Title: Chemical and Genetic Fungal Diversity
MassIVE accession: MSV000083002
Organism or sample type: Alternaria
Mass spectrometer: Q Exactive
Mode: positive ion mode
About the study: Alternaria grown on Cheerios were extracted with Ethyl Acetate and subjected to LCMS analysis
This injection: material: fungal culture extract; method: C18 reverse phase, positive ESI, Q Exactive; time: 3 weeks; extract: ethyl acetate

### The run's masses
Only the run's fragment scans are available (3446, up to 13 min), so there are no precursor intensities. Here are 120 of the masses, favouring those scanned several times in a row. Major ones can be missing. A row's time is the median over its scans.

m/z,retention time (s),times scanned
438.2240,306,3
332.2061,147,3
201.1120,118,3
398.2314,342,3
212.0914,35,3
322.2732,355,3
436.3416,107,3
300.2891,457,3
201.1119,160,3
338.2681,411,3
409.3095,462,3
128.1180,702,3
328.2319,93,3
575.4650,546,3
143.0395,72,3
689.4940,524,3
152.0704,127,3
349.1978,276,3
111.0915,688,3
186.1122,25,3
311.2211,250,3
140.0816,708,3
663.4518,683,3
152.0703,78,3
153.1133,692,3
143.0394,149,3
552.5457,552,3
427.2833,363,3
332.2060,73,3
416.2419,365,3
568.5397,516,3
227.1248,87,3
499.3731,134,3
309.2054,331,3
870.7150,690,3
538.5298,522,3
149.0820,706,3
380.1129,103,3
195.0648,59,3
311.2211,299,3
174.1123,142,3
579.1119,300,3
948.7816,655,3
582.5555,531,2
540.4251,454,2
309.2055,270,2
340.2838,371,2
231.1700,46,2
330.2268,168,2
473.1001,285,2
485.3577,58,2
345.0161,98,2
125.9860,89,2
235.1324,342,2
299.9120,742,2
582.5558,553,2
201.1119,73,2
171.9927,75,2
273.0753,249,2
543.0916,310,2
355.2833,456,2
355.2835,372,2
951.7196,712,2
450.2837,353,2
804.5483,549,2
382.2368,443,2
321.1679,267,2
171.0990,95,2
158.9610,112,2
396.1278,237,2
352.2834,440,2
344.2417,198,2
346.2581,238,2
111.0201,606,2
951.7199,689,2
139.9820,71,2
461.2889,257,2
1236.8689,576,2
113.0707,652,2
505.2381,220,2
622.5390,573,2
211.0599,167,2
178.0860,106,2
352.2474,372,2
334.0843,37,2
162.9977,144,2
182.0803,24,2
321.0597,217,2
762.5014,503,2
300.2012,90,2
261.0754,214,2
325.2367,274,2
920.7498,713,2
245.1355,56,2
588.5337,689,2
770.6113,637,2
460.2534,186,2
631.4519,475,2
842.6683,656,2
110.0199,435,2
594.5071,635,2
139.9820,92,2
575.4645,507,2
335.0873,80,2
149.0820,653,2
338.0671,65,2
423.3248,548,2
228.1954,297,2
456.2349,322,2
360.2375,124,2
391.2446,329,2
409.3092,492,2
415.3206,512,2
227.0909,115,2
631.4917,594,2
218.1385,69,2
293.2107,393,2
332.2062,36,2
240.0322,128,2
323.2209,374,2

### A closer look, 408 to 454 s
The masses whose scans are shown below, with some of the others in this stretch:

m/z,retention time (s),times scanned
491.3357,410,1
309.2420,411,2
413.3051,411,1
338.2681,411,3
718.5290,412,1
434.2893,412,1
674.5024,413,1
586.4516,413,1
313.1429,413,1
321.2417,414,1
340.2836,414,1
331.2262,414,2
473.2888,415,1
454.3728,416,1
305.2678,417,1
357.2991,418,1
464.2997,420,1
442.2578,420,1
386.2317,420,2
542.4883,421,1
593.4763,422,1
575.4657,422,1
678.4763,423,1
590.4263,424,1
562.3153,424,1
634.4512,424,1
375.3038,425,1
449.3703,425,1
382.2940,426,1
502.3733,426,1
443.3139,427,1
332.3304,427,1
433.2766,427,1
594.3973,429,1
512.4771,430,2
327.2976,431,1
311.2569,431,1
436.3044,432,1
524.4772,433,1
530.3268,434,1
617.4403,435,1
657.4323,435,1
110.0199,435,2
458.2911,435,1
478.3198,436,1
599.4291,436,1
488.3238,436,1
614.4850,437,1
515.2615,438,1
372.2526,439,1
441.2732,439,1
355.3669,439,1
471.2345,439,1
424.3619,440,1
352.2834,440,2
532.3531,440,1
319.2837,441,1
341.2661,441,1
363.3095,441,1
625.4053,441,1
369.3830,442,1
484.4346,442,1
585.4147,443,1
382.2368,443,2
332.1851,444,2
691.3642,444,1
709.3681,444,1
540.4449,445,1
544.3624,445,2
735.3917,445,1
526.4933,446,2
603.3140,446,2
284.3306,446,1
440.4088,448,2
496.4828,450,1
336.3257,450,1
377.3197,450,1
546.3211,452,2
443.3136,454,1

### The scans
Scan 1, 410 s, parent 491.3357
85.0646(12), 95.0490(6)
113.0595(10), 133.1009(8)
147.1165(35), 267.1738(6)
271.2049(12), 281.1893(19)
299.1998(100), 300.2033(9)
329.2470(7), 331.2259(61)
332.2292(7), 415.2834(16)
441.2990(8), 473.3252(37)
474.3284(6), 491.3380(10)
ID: Fragments: 473.3252 C29H45O5+, 331.2259 C21H31O3+, 299.1998 C20H27O2+, 147.1165 C11H15+. The ion is C29H47O6+.

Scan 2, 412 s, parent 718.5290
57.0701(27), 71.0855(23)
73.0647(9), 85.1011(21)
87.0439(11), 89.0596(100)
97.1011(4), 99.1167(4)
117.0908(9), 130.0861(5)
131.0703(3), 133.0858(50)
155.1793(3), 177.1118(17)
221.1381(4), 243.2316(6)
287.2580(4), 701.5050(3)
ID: C35H76NO13+; most likely C35H72O13 as [M+NH4]+. No structure assigned.
Candidates for C35H72O13 [M+NH4]+, with the chance of each:
- CCCCCCCCCCCOCCOCCOCCOCCOCCOCCOCCOCCOCCOCCOCCOCCO, p=48%
- none of these, p=52%

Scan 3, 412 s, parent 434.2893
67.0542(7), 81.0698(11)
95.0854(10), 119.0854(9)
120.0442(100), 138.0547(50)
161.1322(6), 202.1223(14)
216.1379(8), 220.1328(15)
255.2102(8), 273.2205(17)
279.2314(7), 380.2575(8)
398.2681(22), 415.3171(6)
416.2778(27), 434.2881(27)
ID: Peaks explained: 138.0547 C7H8NO2+, 120.0442 C7H6NO+. The ion is C25H40NO5+.

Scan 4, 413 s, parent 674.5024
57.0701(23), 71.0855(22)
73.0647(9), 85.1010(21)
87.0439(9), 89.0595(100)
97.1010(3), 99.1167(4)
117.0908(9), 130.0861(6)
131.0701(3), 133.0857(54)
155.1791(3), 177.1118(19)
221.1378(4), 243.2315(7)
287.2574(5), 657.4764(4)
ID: Assigned ions: 133.0857 C6H13O3+, 89.0595 C4H9O2+. Tentatively CCCCCCCCCCCOCCOCCOCCOCCOCCOCCOCCOCCOCCOCCOCCO or a related isomer (C33H68O12, [M+NH4]+). Likely class: Organooxygen compounds.

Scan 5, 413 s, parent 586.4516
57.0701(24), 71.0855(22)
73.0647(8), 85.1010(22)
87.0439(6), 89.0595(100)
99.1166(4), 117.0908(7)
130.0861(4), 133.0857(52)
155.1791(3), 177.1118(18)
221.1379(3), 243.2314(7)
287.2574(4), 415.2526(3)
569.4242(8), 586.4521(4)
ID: Fragment formulas: 133.0857 C6H13O3+, 89.0595 C4H9O2+, 57.0701 C4H9+. Tentatively CCCCCCCCCCCOCCOCCOCCOCCOCCOCCOCCOCCOCCO or a related isomer (C29H60O10, [M+NH4]+).

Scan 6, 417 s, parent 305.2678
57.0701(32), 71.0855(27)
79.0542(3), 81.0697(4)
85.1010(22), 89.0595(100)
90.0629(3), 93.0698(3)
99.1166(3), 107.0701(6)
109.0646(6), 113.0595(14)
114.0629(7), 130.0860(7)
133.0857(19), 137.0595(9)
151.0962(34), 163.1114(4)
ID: Assigned ions: 151.0962 C6H15O4+, 57.0701 C4H9+. Tentatively 2-[2-(2-undecoxyethoxy)ethoxy]ethanol, CCCCCCCCCCCOCCOCCOCCO or a related isomer (C17H36O4, [M+H]+).

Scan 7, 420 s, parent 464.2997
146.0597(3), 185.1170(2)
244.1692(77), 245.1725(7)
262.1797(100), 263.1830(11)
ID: The ion is C26H42NO6+. Another ion of the same compound would help confirm this.

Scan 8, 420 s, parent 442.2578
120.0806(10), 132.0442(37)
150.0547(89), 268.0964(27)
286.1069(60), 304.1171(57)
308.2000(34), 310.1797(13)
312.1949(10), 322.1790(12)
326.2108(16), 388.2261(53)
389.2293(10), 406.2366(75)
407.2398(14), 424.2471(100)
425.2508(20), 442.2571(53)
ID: The ion is C26H36NO5+.

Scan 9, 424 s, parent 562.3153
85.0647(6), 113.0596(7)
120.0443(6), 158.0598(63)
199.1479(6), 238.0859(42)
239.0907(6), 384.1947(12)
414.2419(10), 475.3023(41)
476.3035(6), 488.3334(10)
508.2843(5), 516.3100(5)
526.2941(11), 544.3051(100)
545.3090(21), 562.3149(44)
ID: Best ion formula, uncertain: C34H44NO6+.

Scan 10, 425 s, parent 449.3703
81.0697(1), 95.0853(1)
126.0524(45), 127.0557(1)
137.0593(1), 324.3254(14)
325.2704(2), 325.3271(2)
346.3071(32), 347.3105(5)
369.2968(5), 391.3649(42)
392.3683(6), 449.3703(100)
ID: Peaks explained: 391.3649 C23H48N2NaO+, 346.3071 C21H41NNaO+, 325.2704 C18H38NaO3+, 324.3254 C21H42NO+, 126.0524 C4H9NNaO2+. Tentatively carboxymethyl-dimethyl-[3-(octadecanoylamino)propyl]azanium, CCCCCCCCCCCCCCCCCC(=O)NCCC[N+](C)(C)CC(=O)[O-] or a related isomer (C25H50N2O3, [M+Na]+).

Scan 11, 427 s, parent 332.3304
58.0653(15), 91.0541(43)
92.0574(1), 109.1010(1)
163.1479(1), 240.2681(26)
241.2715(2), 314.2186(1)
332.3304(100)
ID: Fragments: 240.2681 C16H34N+, 91.0541 C7H7+, 58.0653 C3H8N+. Benzyl-dimethyl-tetradecylammonium, CCCCCCCCCCCCCC[N+](C)(C)Cc1ccccc1 or a close isomer (C23H42N, [M]+).

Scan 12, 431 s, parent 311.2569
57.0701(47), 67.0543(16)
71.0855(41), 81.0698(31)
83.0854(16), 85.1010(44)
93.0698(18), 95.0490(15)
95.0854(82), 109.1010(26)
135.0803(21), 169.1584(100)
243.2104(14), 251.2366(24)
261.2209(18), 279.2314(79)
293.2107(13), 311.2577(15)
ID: Peaks explained: 279.2314 C18H31O2+, 169.1584 C11H21O+, 95.0854 C7H11+, 85.1010 C6H13+, 71.0855 C5H11+, 57.0701 C4H9+. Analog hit: 8-hydroxy-8-(3-octyloxiran-2-yl)octanoic acid | CCCCCCCCC1OC1C(O)CCCCCCC(=O)O | [M+H-H2O]+ | delta +14.0157 | +CH2. 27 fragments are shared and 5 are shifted. That gives C19H35O3+. Treat the relationship as a lead only.

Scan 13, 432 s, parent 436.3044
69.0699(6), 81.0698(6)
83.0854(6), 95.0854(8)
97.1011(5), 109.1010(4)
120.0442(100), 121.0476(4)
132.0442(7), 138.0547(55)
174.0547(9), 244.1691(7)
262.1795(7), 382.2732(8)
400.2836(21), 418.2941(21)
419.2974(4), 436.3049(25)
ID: Assigned ions: 400.2836 C25H38NO3+, 138.0547 C7H8NO2+, 120.0442 C7H6NO+. The ion is C25H42NO5+.

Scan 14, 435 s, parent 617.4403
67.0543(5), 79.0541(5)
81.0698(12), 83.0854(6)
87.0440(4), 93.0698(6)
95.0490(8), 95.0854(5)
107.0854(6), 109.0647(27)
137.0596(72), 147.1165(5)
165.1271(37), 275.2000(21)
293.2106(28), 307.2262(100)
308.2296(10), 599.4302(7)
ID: C37H61O7+; most likely C37H60O7 as [M+H]+. No structure assigned.

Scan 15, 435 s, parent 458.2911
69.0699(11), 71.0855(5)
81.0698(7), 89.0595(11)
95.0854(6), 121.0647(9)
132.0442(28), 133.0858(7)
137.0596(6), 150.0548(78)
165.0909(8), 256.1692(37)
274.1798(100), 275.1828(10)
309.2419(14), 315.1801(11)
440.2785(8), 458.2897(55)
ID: Assigned ions: 274.1798 C17H24NO2+, 256.1692 C17H22NO+, 150.0548 C8H8NO2+. Best ion formula, uncertain: C27H40NO5+.

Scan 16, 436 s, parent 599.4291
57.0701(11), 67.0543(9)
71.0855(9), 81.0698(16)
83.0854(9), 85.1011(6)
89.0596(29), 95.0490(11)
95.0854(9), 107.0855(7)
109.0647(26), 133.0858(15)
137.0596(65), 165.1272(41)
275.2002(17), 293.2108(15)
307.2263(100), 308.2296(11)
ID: Comes out with scan 14, and together they fit one molecule, C37H60O7, as [M+H]+ there and [M+H-H2O]+ here. The ion is then C37H59O6+.

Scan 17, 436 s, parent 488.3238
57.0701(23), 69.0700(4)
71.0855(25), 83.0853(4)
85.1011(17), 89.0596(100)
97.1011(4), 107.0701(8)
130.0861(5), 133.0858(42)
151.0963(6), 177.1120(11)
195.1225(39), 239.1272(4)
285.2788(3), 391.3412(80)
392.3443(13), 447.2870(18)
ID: [M+NH4]+ of C22H46O8S; probably CCCCCCCCCCCCCCOCCOCCOCCOCCOS(=O)(=O)O or a near isomer.

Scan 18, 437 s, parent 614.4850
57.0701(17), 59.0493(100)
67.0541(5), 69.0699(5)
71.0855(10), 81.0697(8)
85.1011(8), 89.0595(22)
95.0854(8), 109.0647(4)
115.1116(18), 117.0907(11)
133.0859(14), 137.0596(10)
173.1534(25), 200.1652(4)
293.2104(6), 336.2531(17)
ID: Fragment formulas: 173.1534 C10H21O2+, 59.0493 C3H7O+. C31H68NO10+; most likely C31H64O10 as [M+NH4]+. No structure assigned.
Candidates for C31H64O10 [M+NH4]+, with the chance of each:
- CCCCOCC(C)OCC(C)OCC(C)OCC(C)OCC(C)OCC(C)OCC(C)OCC(C)OCC(C)O, p=46%
- CCCCOC(C)COC(C)COC(C)COC(C)COC(C)COC(C)COC(C)COC(C)COC(C)CO, p=9%
- none of these, p=45%

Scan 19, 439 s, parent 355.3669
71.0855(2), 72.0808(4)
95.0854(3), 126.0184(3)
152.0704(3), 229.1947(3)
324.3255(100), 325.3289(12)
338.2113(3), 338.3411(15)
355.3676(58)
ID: C22H47N2O+; most likely C22H46N2O as [M+H]+. No structure assigned.
Candidates for C22H46N2O [M+H]+, with the chance of each:
- N-[3-(methylamino)propyl]octadecanamide, CCCCCCCCCCCCCCCCCC(=O)NCCCNC, p=16%
- none of these, p=84%

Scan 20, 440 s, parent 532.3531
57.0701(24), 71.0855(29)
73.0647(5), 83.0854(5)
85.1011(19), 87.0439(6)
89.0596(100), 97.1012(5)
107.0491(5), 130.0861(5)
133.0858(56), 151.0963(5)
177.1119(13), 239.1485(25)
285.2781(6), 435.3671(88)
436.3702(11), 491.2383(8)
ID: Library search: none. Formula: undetermined. By mass alone: 133.0858 C6H13O3+, 89.0596 C4H9O2+, 85.1011 C6H13+, 71.0855 C5H11+, 57.0701 C4H9+.

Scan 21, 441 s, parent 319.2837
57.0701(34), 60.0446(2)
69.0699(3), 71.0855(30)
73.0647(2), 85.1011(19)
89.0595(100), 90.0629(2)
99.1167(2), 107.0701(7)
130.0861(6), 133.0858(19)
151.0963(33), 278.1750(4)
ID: Assigned ions: 151.0963 C6H15O4+, 107.0701 C4H11O3+, 85.1011 C6H13+, 73.0647 C4H9O+, 71.0855 C5H11+, 57.0701 C4H9+. Level 2: Triethylene Glycol Monododecyl Ether | C18H38O4 | [M+H]+ | C(CCCCCCCCCC)COCCOCCOCCO Chain, branch and double-bond positions are not determined.

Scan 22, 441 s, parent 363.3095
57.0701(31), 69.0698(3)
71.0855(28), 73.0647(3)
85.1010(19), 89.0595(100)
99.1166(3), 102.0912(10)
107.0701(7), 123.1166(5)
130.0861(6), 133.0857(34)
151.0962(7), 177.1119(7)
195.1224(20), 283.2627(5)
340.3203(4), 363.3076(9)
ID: Fragment formulas: 195.1224 C8H19O5+, 71.0855 C5H11+, 57.0701 C4H9+. [M+H]+ of C20H42O5. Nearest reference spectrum 3,6,9,12-Tetraoxatetracosan-1-ol, CCCCCCCCCCCCOCCOCCOCCOCCO; the fit is partial, so an isomer is as likely. Chain isomers are possible.

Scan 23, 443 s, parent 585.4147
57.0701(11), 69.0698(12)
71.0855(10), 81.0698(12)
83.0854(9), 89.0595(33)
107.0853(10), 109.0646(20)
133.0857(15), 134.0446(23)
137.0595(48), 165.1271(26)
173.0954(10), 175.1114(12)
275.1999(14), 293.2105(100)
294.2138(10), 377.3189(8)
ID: Fragments: 293.2105 C18H29O3+, 275.1999 C18H27O2+, 165.1271 C11H17O+, 137.0595 C8H9O2+, 109.0646 C7H9O+, 81.0698 C6H9+. The ion is C36H57O6+.

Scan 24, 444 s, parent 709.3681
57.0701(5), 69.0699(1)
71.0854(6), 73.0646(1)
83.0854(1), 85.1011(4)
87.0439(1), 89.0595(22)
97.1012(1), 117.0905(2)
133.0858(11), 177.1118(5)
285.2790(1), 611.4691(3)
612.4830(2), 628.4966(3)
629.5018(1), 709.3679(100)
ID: Tentatively CCCCOCCOCC(O)COc1ccc(C(C)(C)c2ccc(OCC(O)COc3ccc(C(C)(C)c4ccc(O)cc4)cc3)cc2)cc1 (C42H54O8, [M+Na]+). Another ion of the same compound would help confirm this.

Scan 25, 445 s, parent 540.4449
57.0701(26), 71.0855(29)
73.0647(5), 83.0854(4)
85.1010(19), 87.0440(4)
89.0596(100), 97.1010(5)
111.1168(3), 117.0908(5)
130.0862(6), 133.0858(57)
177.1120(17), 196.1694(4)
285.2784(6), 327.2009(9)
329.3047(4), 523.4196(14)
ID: Peaks explained: 71.0855 C5H11+, 57.0701 C4H9+. Tentatively CCCCCCCCCCCCCCOCCOCCOCCOCCOCCOCCOCCO or a related isomer (C28H58O8, [M+NH4]+). Likely class: Organooxygen compounds.
Candidates for C28H58O8 [M+NH4]+, with the chance of each:
- CCCCCCCCCCCCCCOCCOCCOCCOCCOCCOCCOCCO, p=29%
- none of these, p=71%

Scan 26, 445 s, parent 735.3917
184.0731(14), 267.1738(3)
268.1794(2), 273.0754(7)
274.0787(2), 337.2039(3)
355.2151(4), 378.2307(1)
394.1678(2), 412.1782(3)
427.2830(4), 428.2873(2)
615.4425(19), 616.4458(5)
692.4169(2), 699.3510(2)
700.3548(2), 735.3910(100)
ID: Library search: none. Formula: undetermined.

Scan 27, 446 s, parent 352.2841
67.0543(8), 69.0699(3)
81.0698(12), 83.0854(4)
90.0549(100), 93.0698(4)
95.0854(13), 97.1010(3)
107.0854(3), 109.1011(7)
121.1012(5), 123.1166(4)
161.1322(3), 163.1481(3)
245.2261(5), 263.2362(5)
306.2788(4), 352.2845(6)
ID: Assigned product ions: 245.2261 C18H29+, 109.1011 C8H13+, 95.0854 C7H11+, 90.0549 C3H8NO2+, 81.0698 C6H9+, 67.0543 C5H7+. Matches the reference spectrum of FA 18:2 amide of alanine: C21H37NO3, ion [M+H]+. The chain is known only by its carbons and double bonds.

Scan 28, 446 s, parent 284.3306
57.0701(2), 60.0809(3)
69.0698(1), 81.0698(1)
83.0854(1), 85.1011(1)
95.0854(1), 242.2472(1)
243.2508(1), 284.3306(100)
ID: Peaks explained: 60.0809 C3H10N+, 57.0701 C4H9+. The ion is C19H42N+.

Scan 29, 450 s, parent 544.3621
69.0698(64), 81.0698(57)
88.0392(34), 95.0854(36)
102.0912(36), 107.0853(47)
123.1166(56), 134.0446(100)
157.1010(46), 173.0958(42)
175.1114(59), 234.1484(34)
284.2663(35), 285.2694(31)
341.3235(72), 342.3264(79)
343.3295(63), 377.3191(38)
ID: C32H50NO6+; most likely C32H49NO6 as [M+H]+. No structure assigned. A better scan would help confirm this.

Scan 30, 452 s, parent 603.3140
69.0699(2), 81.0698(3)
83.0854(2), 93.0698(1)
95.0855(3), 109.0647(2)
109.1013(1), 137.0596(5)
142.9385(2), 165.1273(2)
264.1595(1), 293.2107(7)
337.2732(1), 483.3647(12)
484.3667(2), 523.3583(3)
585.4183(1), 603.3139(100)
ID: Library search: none. Formula: undetermined. Precursor loses SO3 to 523.3583. By mass alone: 137.0596 C8H9O2+, 109.0647 C7H9O+, 95.0855 C7H11+, 83.0854 C6H11+, 81.0698 C6H9+.

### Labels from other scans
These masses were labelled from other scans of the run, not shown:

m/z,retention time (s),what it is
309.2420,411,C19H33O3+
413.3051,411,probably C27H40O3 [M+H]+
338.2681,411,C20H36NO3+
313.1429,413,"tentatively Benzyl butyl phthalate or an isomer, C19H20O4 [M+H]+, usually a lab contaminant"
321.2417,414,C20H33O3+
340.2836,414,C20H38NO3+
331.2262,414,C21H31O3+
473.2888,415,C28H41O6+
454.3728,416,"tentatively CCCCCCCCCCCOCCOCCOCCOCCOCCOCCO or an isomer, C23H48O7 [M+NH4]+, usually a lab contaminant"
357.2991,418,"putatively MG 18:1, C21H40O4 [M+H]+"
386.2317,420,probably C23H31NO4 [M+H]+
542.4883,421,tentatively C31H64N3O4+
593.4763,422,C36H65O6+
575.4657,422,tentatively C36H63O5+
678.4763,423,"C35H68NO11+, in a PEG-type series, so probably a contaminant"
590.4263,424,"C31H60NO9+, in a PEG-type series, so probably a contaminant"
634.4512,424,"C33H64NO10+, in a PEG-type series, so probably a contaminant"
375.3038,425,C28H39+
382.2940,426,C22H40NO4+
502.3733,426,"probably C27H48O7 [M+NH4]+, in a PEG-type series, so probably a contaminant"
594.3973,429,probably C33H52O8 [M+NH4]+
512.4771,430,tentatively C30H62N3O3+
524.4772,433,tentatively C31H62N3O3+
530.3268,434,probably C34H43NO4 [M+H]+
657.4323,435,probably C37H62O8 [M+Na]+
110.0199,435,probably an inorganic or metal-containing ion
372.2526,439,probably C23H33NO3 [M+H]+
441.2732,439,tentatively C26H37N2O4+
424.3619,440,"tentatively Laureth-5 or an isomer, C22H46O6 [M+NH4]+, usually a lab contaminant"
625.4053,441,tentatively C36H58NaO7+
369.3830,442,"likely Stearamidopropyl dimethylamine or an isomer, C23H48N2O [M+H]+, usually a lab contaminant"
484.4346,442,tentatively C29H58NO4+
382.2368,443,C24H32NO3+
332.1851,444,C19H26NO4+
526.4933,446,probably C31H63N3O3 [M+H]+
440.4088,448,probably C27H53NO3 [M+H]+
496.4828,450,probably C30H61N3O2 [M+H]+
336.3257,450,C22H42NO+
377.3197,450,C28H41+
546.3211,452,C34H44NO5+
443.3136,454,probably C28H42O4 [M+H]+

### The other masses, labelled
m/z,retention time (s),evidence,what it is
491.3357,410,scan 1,C29H47O6+
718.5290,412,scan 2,"probably C35H72O13 [M+NH4]+, in a PEG-type series, so probably a contaminant"
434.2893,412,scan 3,C25H40NO5+
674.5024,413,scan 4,"tentatively CCCCCCCCCCCOCCOCCOCCOCCOCCOCCOCCOCCOCCOCCOCCO or an isomer, C33H68O12 [M+NH4]+, usually a lab contaminant"
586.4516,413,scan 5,"tentatively CCCCCCCCCCCOCCOCCOCCOCCOCCOCCOCCOCCOCCO or an isomer, C29H60O10 [M+NH4]+, usually a lab contaminant"
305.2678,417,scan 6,"tentatively 2-[2-(2-undecoxyethoxy)ethoxy]ethanol or an isomer, C17H36O4 [M+H]+, usually a lab contaminant"
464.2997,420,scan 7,probably C26H42NO6+
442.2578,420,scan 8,C26H36NO5+
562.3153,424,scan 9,tentatively C34H44NO6+
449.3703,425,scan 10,"tentatively carboxymethyl-dimethyl-[3-(octadecanoylamino)propyl]azanium or an isomer, C25H50N2O3 [M+Na]+, usually a lab contaminant"
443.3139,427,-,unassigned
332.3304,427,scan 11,"Benzyl-dimethyl-tetradecylammonium or an isomer, C23H42N [M]+, usually a lab contaminant"
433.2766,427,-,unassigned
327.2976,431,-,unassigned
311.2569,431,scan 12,C19H35O3+
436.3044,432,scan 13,C25H42NO5+
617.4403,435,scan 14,probably C37H60O7 [M+H]+
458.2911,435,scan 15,tentatively C27H40NO5+
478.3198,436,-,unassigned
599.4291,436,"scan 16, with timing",probably [M+H-H2O]+ of the molecule that gives 617.4403 (C37H60O7)
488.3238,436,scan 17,"likely CCCCCCCCCCCCCCOCCOCCOCCOCCOS(=O)(=O)O or an isomer, C22H46O8S [M+NH4]+, usually a lab contaminant"
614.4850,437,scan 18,probably C31H64O10 [M+NH4]+
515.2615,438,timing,"probably [M+2Na-H]+ of the molecule that gives 488.3238 (likely CCCCCCCCCCCCCCOCCOCCOCCOCCOS(=O)(=O)O or an isomer), usually a lab contaminant"
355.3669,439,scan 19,probably C22H46N2O [M+H]+
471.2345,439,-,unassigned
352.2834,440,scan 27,"putatively FA 18:2 amide of alanine, C21H37NO3 [M+H]+"
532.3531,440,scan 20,unassigned
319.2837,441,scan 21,"putatively Triethylene Glycol Monododecyl Ether or an isomer, C18H38O4 [M+H]+, usually a lab contaminant"
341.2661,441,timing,"probably [M+Na]+ of the molecule that gives 319.2837 (putatively Triethylene Glycol Monododecyl Ether or an isomer), usually a lab contaminant"
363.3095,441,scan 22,"tentatively 3,6,9,12-Tetraoxatetracosan-1-ol or an isomer, C20H42O5 [M+H]+, usually a lab contaminant"
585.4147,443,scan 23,C36H57O6+
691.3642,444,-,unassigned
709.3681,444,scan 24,"tentatively CCCCOCCOCC(O)COc1ccc(C(C)(C)c2ccc(OCC(O)COc3ccc(C(C)(C)c4ccc(O)cc4)cc3)cc2)cc1, C42H54O8 [M+Na]+"
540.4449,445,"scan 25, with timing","tentatively CCCCCCCCCCCCCCOCCOCCOCCOCCOCCOCCOCCO or an isomer, C28H58O8 [M+NH4]+, usually a lab contaminant, though it may just be [M+2Na-H]+ of the molecule that gives 496.4828 (C30H61N3O2)"
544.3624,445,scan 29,probably C32H49NO6 [M+H]+
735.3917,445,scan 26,unassigned
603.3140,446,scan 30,unassigned
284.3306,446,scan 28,C19H42N+

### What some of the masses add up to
- At 435 s, 2 masses probably come from one molecule, C37H60O7: 617.4403 [M+H]+ and 599.4291 [M+H-H2O]+.
- At 436 s, 2 masses probably come from one molecule, likely CCCCCCCCCCCCCCOCCOCCOCCOCCOS(=O)(=O)O or an isomer (C22H46O8S), usually a lab contaminant: 488.3238 [M+NH4]+ and 515.2615 [M+2Na-H]+.
- At 441 s, 2 masses probably come from one molecule, putatively Triethylene Glycol Monododecyl Ether or an isomer (C18H38O4), usually a lab contaminant: 319.2837 [M+H]+ and 341.2661 [M+Na]+.